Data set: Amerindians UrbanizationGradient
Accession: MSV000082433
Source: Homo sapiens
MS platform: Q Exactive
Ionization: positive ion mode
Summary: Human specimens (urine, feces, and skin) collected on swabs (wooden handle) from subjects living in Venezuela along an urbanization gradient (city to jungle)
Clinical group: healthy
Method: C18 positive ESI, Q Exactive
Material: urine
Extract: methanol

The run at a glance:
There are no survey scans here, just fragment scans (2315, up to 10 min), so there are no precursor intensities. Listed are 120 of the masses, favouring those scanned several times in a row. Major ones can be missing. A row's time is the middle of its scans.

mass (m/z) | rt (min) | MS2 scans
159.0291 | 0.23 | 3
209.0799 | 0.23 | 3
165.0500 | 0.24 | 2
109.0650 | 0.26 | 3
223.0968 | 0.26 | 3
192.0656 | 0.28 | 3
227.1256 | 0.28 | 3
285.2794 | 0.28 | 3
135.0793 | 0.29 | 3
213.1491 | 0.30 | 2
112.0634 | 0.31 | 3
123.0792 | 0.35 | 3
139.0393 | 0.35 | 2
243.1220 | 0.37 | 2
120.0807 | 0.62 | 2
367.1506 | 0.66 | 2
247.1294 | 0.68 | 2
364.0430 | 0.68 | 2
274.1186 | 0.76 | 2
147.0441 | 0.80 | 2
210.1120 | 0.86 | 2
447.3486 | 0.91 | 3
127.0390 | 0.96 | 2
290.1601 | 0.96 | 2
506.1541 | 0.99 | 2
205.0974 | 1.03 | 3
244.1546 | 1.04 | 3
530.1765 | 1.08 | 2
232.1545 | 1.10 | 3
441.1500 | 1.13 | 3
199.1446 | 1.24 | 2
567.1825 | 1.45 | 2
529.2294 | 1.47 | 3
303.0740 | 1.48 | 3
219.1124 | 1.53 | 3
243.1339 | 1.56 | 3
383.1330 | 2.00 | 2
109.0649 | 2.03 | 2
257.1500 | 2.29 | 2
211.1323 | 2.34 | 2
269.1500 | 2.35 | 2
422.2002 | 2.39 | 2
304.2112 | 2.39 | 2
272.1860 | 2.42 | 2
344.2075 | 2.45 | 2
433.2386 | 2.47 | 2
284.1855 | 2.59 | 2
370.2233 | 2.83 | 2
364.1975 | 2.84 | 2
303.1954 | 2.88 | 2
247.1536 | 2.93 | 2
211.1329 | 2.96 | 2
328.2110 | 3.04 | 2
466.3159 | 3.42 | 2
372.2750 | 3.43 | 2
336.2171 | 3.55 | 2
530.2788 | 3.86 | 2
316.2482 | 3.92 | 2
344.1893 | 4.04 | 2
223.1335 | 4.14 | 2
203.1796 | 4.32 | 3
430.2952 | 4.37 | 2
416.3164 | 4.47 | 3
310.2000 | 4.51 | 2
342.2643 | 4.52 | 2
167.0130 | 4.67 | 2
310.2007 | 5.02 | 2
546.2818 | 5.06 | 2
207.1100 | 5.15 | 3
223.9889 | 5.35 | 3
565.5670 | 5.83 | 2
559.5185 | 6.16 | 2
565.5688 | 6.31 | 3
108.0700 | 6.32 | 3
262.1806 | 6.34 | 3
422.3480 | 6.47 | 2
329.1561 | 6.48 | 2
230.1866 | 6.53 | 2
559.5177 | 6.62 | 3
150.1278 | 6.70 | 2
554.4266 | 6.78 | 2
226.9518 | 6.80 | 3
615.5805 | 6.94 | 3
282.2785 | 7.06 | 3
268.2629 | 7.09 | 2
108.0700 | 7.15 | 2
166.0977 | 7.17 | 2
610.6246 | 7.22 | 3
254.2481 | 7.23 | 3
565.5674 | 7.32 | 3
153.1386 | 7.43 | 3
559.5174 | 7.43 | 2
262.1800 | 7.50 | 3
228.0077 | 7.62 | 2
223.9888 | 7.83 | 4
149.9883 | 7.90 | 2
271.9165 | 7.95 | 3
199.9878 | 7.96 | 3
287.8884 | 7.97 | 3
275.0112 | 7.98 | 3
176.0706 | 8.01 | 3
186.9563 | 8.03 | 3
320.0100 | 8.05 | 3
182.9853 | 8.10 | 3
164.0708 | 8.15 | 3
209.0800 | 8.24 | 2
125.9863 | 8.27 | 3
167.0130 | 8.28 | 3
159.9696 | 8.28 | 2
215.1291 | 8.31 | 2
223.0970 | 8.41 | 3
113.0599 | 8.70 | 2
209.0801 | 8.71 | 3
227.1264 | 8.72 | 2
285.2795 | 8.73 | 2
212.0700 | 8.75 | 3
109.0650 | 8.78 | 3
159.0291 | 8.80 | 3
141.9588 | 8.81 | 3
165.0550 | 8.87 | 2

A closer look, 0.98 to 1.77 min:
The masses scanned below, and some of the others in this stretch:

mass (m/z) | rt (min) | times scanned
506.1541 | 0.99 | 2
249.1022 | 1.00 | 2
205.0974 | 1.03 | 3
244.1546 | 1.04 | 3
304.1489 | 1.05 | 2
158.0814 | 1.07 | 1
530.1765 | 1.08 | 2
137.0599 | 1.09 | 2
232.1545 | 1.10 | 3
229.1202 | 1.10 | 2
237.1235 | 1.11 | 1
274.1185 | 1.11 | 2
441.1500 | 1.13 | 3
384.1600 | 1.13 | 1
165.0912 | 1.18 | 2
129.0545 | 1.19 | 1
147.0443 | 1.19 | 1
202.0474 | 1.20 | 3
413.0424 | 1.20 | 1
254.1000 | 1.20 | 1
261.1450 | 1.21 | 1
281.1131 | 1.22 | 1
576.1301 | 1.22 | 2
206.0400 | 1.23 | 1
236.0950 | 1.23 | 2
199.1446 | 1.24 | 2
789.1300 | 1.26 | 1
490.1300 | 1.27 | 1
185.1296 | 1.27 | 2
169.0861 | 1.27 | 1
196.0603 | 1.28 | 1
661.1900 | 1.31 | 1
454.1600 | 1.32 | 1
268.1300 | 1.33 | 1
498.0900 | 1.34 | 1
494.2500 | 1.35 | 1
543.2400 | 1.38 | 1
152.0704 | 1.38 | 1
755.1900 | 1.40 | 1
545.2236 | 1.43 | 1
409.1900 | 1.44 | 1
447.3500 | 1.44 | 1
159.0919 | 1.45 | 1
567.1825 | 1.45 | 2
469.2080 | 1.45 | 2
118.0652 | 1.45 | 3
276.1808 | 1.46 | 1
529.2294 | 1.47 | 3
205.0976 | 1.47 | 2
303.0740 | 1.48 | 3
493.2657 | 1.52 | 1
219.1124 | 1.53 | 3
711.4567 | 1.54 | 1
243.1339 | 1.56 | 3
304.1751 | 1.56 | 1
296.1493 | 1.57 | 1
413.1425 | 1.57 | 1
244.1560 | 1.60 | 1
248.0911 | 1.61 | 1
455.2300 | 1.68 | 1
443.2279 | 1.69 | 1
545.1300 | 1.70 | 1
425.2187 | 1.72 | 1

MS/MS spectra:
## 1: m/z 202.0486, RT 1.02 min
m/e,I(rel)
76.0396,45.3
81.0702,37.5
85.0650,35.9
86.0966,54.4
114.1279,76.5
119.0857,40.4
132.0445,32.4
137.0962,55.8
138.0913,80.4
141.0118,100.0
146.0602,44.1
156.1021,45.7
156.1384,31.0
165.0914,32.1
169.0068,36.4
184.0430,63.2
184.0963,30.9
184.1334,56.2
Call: By mass alone: 76.0396 C2H6NO2+. Formula: undetermined. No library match.

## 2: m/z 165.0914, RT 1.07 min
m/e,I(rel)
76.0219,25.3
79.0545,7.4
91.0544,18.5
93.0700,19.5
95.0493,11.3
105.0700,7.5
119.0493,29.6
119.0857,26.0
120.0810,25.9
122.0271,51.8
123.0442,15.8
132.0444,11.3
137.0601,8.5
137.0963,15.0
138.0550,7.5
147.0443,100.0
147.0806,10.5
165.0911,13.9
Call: Mass differences fit CO to 137.0963, C3H6 to 123.0442, CH2O2 to 119.0857, C2H6O to 119.0493. By mass alone: 137.0963 C9H13O+, 123.0442 C7H7O2+, 120.0810 C8H10N+, 119.0857 C9H11+, 105.0700 C8H9+, 95.0493 C6H7O+, 93.0700 C7H9+, 91.0544 C7H7+, 79.0545 C6H7+. Possible markers: 120.0810 (phenylalanine immonium), 91.0544 (benzyl or tropylium). Formula: undetermined. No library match.

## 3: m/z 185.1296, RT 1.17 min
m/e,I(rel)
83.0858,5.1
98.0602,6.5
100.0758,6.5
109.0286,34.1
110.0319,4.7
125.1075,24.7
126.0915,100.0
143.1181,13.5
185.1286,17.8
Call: [M+H]+ of C9H16N2O2; best candidate, uncertain: N-[3-(2-oxopyrrolidin-1-yl)propyl]acetamide, CC(=O)NCCCN1CCCC1=O. (p = 0.53).
Peak assignments:
185.1286: C9H17N2O2+ (precursor)
143.1181: C7H15N2O+ (loss of C2H2O)
126.0915: C7H12NO+ (loss of C2H5NO)
125.1075: C7H13N2+ (loss of C2H4O2)
100.0758: C5H10NO+ (loss of C4H7NO)
98.0602: C5H8NO+ (loss of C4H9NO)
83.0858: C6H11+ (loss of C3H6N2O2)
Possible structures for C9H16N2O2 [M+H]+ (probability):
N-[3-(2-oxopyrrolidin-1-yl)propyl]acetamide, CC(=O)NCCCN1CCCC1=O: 0.53
not listed: 0.47

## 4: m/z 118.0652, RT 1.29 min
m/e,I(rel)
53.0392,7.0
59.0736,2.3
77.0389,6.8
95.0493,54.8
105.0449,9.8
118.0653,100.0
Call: Ion formula probably C8H8N+.

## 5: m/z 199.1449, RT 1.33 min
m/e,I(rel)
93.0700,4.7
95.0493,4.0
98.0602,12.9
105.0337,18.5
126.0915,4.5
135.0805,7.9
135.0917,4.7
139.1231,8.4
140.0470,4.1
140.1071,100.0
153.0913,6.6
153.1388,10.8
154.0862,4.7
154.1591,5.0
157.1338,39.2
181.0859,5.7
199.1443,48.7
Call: Likely formula C10H18N2O2 ([M+H]+, ion C10H19N2O2+). (p = 0.84).
Peak assignments:
199.1443: C10H19N2O2+ (precursor)
157.1338: C8H17N2O+ (loss of C2H2O)
154.0862: C8H12NO2+ (loss of C2H7N)
153.1388: C9H17N2+ (loss of CH2O2)
153.0913: C9H13O2+ (loss of CH6N2)
140.1071: C8H14NO+ (loss of C2H5NO)
139.1231: C8H15N2+ (loss of C2H4O2)
135.0917: C8H11N2+
135.0805: C9H11O+
126.0915: C7H12NO+ (loss of C3H7NO)
105.0337: C7H5O+
98.0602: C5H8NO+ (loss of C5H11NO)
95.0493: C6H7O+ (loss of C4H12N2O)
93.0700: C7H9+ (loss of C3H10N2O2)

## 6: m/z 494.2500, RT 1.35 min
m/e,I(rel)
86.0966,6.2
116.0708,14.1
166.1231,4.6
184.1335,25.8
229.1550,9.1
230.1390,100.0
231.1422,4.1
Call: Ion formula probably C24H36N3O8+. (p = 0.71).
Peak assignments:
230.1390: C11H20NO4+
229.1550: C11H21N2O3+
184.1335: C10H18NO2+
166.1231: C10H16NO+
116.0708: C5H10NO2+
86.0966: C5H12N+

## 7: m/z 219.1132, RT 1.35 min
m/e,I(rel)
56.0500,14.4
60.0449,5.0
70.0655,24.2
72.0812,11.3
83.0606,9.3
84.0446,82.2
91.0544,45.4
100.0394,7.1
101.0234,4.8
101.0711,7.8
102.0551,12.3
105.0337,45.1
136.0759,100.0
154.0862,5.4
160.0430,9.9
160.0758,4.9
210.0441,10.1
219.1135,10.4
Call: Ion formula C12H15N2O2+; adduct and structure open. (p = 0.99).
Peak assignments:
219.1135: C12H15N2O2+ (precursor)
160.0758: C10H10NO+ (loss of C2H5NO)
154.0862: C8H12NO2+ (loss of C4H3N)
136.0759: C8H10NO+ (loss of C4H5NO)
105.0337: C7H5O+ (loss of C5H10N2O)
102.0551: C4H8NO2+ (loss of C8H7N)
101.0711: C4H9N2O+ (loss of C8H6O)
100.0394: C4H6NO2+ (loss of C8H9N)
91.0544: C7H7+ (loss of C5H8N2O2)
84.0446: C4H6NO+ (loss of C8H9NO)
83.0606: C4H7N2+ (loss of C8H8O2)
72.0812: C4H10N+ (loss of C8H5NO2)
70.0655: C4H8N+ (loss of C8H7NO2)
60.0449: C2H6NO+ (loss of C10H9NO)
56.0500: C3H6N+ (loss of C9H9NO2)

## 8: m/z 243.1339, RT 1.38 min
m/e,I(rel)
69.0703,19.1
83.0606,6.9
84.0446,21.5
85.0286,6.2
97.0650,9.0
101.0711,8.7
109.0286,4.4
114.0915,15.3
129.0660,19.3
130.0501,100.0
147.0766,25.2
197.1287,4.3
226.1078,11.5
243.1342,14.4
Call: Ion formula C11H19N2O4+; adduct and structure open. (p = 1.00). Likely class: Carboxylic acids and derivatives.
Peak assignments:
243.1342: C11H19N2O4+ (precursor)
226.1078: C11H16NO4+ (loss of NH3)
197.1287: C10H17N2O2+ (loss of CH2O2)
147.0766: C5H11N2O3+ (loss of C6H8O)
130.0501: C5H8NO3+ (loss of C6H11NO)
129.0660: C5H9N2O2+ (loss of C6H10O2)
114.0915: C6H12NO+ (loss of C5H7NO3)
109.0286: C6H5O2+ (loss of C5H14N2O2)
101.0711: C4H9N2O+ (loss of C7H10O3)
97.0650: C6H9O+ (loss of C5H10N2O3)
85.0286: C4H5O2+ (loss of C7H14N2O2)
84.0446: C4H6NO+ (loss of C7H13NO3)
83.0606: C4H7N2+ (loss of C7H12O4)
69.0703: C5H9+ (loss of C6H10N2O4)

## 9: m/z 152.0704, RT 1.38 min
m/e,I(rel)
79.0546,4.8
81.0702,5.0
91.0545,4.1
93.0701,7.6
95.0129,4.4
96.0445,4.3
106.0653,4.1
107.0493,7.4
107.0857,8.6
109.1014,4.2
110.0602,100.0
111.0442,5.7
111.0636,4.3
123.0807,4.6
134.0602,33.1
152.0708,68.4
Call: Ion formula C8H10NO2+; adduct and structure open. May be an in-source fragment. (p = 1.00).
Peak assignments:
152.0708: C8H10NO2+ (precursor)
134.0602: C8H8NO+ (loss of H2O)
111.0442: C6H7O2+ (loss of C2H3N)
110.0602: C6H8NO+ (loss of C2H2O)
107.0493: C7H7O+ (loss of CH3NO)
106.0653: C7H8N+ (loss of CH2O2)
96.0445: C5H6NO+ (loss of C3H4O)
95.0129: C5H3O2+ (loss of C3H7N)
93.0701: C7H9+ (loss of CHNO2)
91.0545: C7H7+ (loss of CH3NO2)
81.0702: C6H9+ (loss of C2HNO2)
79.0546: C6H7+ (loss of C2H3NO2)

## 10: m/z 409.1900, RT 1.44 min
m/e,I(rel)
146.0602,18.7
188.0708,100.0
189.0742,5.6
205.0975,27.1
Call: Ion formula C22H25N4O4+; adduct and structure open. (p = 0.99). Likely class: Indoles and derivatives.
Peak assignments:
205.0975: C11H13N2O2+
188.0708: C11H10NO2+
146.0602: C9H8NO+

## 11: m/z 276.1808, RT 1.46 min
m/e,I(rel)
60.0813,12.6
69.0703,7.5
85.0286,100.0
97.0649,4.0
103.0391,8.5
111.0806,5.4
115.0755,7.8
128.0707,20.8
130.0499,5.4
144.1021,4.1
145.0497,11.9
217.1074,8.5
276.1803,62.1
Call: Lipid: CAR 6:0;O (C13H25NO5, [M+H]+).
Peak assignments:
276.1803: C13H26NO5+ (precursor)
217.1074: C10H17O5+ (loss of C3H9N)
145.0497: C6H9O4+ (loss of C7H17NO)
144.1021: C7H14NO2+ (loss of C6H12O3)
130.0499: C5H8NO3+ (loss of C8H18O2)
128.0707: C6H10NO2+ (loss of C7H16O3)
115.0755: C6H11O2+ (loss of C7H15NO3)
111.0806: C7H11O+ (loss of C6H15NO4)
103.0391: C4H7O3+ (loss of C9H19NO2)
97.0649: C6H9O+ (loss of C7H17NO4)
85.0286: C4H5O2+ (loss of C9H21NO3)
69.0703: C5H9+
60.0813: C3H10N+

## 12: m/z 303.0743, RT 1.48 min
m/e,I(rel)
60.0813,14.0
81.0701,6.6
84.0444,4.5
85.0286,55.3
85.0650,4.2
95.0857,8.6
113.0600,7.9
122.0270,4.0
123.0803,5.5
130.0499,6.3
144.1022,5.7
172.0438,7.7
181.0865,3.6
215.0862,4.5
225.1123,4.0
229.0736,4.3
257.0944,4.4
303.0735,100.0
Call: [M+K]+ of C13H16N2O4, probably Phenylacetylglutamine, NC(=O)CCC(NC(=O)Cc1ccccc1)C(=O)O. (p = 0.87). Likely class: Carboxylic acids and derivatives. Another ion of the same compound would help confirm this.
Peak assignments:
303.0735: C13H16KN2O4+ (precursor)
229.0736: C11H14KN2O+ (loss of C2H2O3)
181.0865: C10H13O3+ (loss of C3H3KN2O)
144.1022: C7H14NO2+ (loss of C6H2KNO2)
130.0499: C5H8NO3+ (*C(CCC(N)=O)C(=O)O)
123.0803: C8H11O+ (loss of C5H5KN2O3)
113.0600: C6H9O2+ (loss of C7H7KN2O2)
95.0857: C7H11+
85.0650: C5H9O+
85.0286: C4H5O2+
84.0444: C4H6NO+
81.0701: C6H9+
60.0813: C3H10N+

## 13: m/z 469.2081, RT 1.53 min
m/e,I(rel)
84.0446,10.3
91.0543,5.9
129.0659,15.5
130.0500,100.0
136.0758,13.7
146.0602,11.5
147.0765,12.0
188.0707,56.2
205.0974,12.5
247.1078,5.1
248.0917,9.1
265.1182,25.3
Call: Ion formula probably C24H29N4O6+. (p = 0.76). Likely class: Carboxylic acids and derivatives.
Peak assignments:
265.1182: C13H17N2O4+
248.0917: C13H14NO4+
247.1078: C13H15N2O3+
205.0974: C11H13N2O2+
188.0707: C11H10NO2+
147.0765: C5H11N2O3+
146.0602: C9H8NO+
136.0758: C8H10NO+
130.0500: C5H8NO3+
129.0659: C5H9N2O2+
91.0543: C7H7+
84.0446: C4H6NO+

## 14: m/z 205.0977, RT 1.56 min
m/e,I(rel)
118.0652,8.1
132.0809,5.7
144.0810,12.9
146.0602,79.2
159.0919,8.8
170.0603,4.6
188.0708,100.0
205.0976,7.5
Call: C11H12N2O2, seen as [M+H]+. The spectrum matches Tryptophan, NC(Cc1c[nH]c2ccccc12)C(=O)O (MSI level 2). Ambiguous: O=C(O)CNCc1c[nH]c2ccccc12 fits too. (Organoheterocyclic compounds / Indoles and derivatives).
Peak assignments:
205.0976: C11H13N2O2+ (precursor)
188.0708: C11H10NO2+ (loss of NH3)
170.0603: C11H8NO+ (loss of H2O + NH3)
159.0919: C10H11N2+ (loss of CH2O2)
146.0602: C9H8NO+ (loss of C2H5NO)
144.0810: C10H10N+ (loss of CH3NO2)
132.0809: C9H10N+ (loss of C2H3NO2)
118.0652: C8H8N+ (loss of C3H5NO2)

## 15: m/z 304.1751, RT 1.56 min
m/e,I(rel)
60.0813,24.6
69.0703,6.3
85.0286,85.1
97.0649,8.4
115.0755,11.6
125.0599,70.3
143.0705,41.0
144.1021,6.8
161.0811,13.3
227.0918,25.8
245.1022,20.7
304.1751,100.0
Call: CAR 7:1;O2, C14H25NO6, [M+H]+; acylcarnitine by its class-specific fragments.
Peak assignments:
304.1751: C14H26NO6+ (precursor)
245.1022: C11H17O6+ (loss of C3H9N)
227.0918: C11H15O5+
161.0811: C7H13O4+ (loss of C7H13NO2)
144.1021: C7H14NO2+ (loss of C7H12O4)
143.0705: C7H11O3+ (loss of C7H15NO3)
125.0599: C7H9O2+ (loss of C7H17NO4)
115.0755: C6H11O2+ (loss of C8H15NO4)
97.0649: C6H9O+
85.0286: C4H5O2+
69.0703: C5H9+
60.0813: C3H10N+

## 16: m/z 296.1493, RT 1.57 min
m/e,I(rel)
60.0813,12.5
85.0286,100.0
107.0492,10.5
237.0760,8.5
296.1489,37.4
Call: Ion formula C15H22NO5+; adduct and structure open. (p = 1.00). Likely class: Fatty Acyls.
Peak assignments:
296.1489: C15H22NO5+ (precursor)
237.0760: C12H13O5+ (loss of C3H9N)
107.0492: C7H7O+ (loss of C8H15NO4)
85.0286: C4H5O2+
60.0813: C3H10N+
Possible structures for C15H21NO5 [M+H]+ (probability):
4-hydroxyphenylacetoylcarnitine, C[N+](C)(C)CC(CC(=O)[O-])OC(=O)Cc1ccc(O)cc1: 0.28
C[N+](C)(C)CC(CC(=O)[O-])OC(=O)Cc1cccc(O)c1 (in silico): 0.03
not listed: 0.69

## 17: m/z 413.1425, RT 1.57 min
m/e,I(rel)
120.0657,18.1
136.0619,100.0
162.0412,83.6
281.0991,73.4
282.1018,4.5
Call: C15H20N6O8, seen as [M+H]+. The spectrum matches N6-Threonylcarbamoyladenosine, OCC1OC(n2cnc3c(NC(=O)NC(C(=O)O)C(C)O)ncnc32)C(O)C1O (MSI level 2). Belongs to Purine nucleosides.
Peak assignments:
281.0991: C10H13N6O4+ (*n1cnc2c(NC(=O)NC(C(=O)O)C(C)O)ncnc21)
162.0412: C6H4N5O+
136.0619: C5H6N5+ protonated adenine
120.0657: C4H10NO3+ (*NC(C(=O)O)C(C)O)

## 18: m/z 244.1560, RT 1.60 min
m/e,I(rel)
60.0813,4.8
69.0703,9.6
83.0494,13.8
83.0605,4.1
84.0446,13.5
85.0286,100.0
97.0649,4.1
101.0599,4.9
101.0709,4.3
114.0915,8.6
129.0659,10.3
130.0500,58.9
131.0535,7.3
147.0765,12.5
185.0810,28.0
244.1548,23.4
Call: Ion formula C12H22NO4+; adduct and structure open. (p = 1.00). Likely class: Fatty Acyls.
Peak assignments:
244.1548: C12H22NO4+ (precursor)
185.0810: C9H13O4+ (loss of C3H9N)
130.0500: C5H8NO3+ (loss of C7H14O)
114.0915: C6H12NO+ (loss of C6H10O3)
101.0599: C5H9O2+ (loss of C7H13NO2)
97.0649: C6H9O+ (loss of C6H13NO3)
85.0286: C4H5O2+ (loss of C8H17NO2)
84.0446: C4H6NO+ (loss of C8H16O3)
83.0494: C5H7O+ (loss of C7H15NO3)
69.0703: C5H9+ (loss of C7H13NO4)
60.0813: C3H10N+ (loss of C9H12O4)

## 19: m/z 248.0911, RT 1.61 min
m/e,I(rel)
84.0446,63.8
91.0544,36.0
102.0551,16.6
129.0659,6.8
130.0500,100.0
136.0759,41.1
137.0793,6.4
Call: Tentatively N-Phenylacetylglutamic acid, O=C(O)CCC(NC(=O)Cc1ccccc1)C(=O)O or a related isomer (C13H15NO5, [M+H-H2O]+). (p = 0.63). Likely class: Carboxylic acids and derivatives.
Peak assignments:
136.0759: C8H10NO+ (loss of C5H4O3)
130.0500: C5H8NO3+ (loss of C8H6O)
102.0551: C4H8NO2+ (loss of C9H6O2)
91.0544: C7H7+ (loss of C6H7NO4)
84.0446: C4H6NO+ (loss of C9H8O3)
Possible structures for C13H15NO5 [M+H-H2O]+ (probability):
N-Phenylacetylglutamic acid, O=C(O)CCC(NC(=O)Cc1ccccc1)C(=O)O: 0.45
not listed: 0.55

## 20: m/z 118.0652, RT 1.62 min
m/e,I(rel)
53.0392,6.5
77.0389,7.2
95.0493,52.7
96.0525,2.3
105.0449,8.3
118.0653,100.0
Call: Ion formula probably C8H8N+.

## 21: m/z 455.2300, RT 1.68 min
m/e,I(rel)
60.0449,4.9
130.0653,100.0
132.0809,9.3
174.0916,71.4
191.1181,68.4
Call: By mass alone: 132.0809 C9H10N+, 130.0653 C9H8N+. Possible markers: 130.0653 (indole methylene). Ranked ion formulas (unconfirmed): C24H31N4O5+ 0.21. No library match.

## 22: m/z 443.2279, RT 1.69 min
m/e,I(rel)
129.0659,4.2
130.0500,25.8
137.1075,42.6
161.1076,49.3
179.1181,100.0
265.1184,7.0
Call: By mass alone: 161.1076 C10H13N2+, 137.1075 C8H13N2+, 130.0500 C5H8NO3+. Formula: undetermined. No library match.

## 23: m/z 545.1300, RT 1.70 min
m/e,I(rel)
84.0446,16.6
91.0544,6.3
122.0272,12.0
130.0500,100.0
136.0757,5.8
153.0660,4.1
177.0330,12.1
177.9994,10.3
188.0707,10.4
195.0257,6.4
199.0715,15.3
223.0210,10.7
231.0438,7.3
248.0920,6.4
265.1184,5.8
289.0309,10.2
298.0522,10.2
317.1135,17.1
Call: By mass alone: 136.0757 C8H10NO+, 130.0500 C5H8NO3+, 91.0544 C7H7+, 84.0446 C4H6NO+. Possible markers: 84.0446 (glutamate or glutamine fragment). Formula: undetermined. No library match.

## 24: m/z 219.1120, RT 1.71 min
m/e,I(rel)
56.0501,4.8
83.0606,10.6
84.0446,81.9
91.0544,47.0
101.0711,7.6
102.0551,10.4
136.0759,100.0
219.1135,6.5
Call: Likely formula C12H14N2O2 ([M+H]+, ion C12H15N2O2+). (p = 0.86).
Peak assignments:
219.1135: C12H15N2O2+ (precursor)
136.0759: C8H10NO+ (loss of C4H5NO)
102.0551: C4H8NO2+ (loss of C8H7N)
101.0711: C4H9N2O+ (loss of C8H6O)
91.0544: C7H7+ (loss of C5H8N2O2)
84.0446: C4H6NO+ (loss of C8H9NO)
83.0606: C4H7N2+ (loss of C8H8O2)
56.0501: C3H6N+ (loss of C9H9NO2)

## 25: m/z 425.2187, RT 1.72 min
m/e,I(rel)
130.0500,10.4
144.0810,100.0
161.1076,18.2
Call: Ranked ion formulas (unconfirmed): C23H29N4O4+ 0.63. The first would be C23H28N4O4 as [M+H]+. Under C23H29N4O4+: fragment formulas: 161.1076 C10H13N2+, 144.0810 C10H10N+, 130.0500 C5H8NO3+. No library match.

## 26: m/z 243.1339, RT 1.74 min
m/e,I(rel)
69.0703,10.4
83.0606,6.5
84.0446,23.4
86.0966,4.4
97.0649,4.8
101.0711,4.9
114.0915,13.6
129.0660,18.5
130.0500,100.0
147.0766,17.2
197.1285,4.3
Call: Likely formula C11H18N2O4 ([M+H]+, ion C11H19N2O4+). (p = 0.74). Likely class: Carboxylic acids and derivatives.
Peak assignments:
197.1285: C10H17N2O2+ (loss of CH2O2)
147.0766: C5H11N2O3+ (loss of C6H8O)
130.0500: C5H8NO3+ (loss of C6H11NO)
129.0660: C5H9N2O2+ (loss of C6H10O2)
114.0915: C6H12NO+ (loss of C5H7NO3)
101.0711: C4H9N2O+ (loss of C7H10O3)
97.0649: C6H9O+ (loss of C5H10N2O3)
86.0966: C5H12N+ (loss of C6H7NO4)
84.0446: C4H6NO+ (loss of C7H13NO3)
83.0606: C4H7N2+ (loss of C7H12O4)
69.0703: C5H9+ (loss of C6H10N2O4)

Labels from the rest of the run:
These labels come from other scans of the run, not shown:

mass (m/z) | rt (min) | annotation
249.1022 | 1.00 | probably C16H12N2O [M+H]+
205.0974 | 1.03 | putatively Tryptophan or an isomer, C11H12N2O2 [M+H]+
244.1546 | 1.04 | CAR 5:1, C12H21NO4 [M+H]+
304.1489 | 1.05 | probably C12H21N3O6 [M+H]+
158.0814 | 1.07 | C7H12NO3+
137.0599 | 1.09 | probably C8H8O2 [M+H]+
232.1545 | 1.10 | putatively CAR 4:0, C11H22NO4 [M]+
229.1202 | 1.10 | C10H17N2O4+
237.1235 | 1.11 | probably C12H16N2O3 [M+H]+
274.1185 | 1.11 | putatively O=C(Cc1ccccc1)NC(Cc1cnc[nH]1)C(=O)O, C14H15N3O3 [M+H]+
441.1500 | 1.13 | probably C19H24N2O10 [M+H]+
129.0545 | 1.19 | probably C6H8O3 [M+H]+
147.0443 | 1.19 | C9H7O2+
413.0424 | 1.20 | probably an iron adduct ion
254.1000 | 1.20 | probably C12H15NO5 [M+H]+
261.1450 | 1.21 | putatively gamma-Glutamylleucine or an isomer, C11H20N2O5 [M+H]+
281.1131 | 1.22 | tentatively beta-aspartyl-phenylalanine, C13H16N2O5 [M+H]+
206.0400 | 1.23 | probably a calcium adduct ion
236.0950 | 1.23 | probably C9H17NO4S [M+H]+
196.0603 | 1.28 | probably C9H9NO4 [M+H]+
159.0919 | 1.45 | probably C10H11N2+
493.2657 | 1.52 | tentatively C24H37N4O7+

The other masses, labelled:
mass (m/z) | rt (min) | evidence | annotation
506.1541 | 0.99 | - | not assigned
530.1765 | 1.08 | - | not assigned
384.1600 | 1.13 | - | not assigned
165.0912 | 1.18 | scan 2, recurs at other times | not assigned (perhaps background, or a peak's tail)
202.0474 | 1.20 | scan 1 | not assigned
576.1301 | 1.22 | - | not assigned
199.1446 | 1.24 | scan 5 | probably C10H18N2O2 [M+H]+
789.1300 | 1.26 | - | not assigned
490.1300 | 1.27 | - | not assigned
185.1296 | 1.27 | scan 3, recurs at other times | tentatively N-[3-(2-oxopyrrolidin-1-yl)propyl]acetamide, C9H16N2O2 [M+H]+ (perhaps background, or a peak's tail)
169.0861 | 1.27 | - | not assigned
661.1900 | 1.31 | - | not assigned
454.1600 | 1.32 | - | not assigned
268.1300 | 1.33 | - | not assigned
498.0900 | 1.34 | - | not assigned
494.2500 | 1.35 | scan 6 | tentatively C24H36N3O8+
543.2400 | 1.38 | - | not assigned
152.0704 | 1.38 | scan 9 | C8H10NO2+
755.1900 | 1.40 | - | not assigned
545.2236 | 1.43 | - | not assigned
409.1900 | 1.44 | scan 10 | C22H25N4O4+
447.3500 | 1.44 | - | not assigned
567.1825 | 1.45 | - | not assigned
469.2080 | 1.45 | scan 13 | tentatively C24H29N4O6+
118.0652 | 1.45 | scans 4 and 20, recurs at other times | tentatively C8H8N+ (perhaps background, or a peak's tail)
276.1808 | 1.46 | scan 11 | CAR 6:0;O, C13H25NO5 [M+H]+
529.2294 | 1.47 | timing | probably [2M+H]+ of the molecule that gives 303.0740 (likely Phenylacetylglutamine)
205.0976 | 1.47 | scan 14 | putatively Tryptophan or an isomer, C11H12N2O2 [M+H]+
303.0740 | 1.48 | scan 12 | likely Phenylacetylglutamine, C13H16N2O4 [M+K]+
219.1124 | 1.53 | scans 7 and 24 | probably C12H14N2O2 [M+H]+
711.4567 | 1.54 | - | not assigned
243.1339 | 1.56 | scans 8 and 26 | probably C11H18N2O4 [M+H]+
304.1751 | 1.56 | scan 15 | CAR 7:1;O2, C14H25NO6 [M+H]+
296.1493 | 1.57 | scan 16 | C15H22NO5+
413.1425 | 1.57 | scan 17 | putatively N6-Threonylcarbamoyladenosine, C15H20N6O8 [M+H]+
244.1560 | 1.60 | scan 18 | C12H22NO4+
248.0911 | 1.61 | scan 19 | tentatively N-Phenylacetylglutamic acid or an isomer, C13H15NO5 [M+H-H2O]+
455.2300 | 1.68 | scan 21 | not assigned
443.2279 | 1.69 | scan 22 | not assigned
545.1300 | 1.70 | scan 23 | not assigned
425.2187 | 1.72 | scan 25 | not assigned

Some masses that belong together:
- At 1.48 min, 2 masses probably come from one molecule, likely Phenylacetylglutamine (C13H16N2O4): 303.0740 [M+K]+ and 529.2294 [2M+H]+.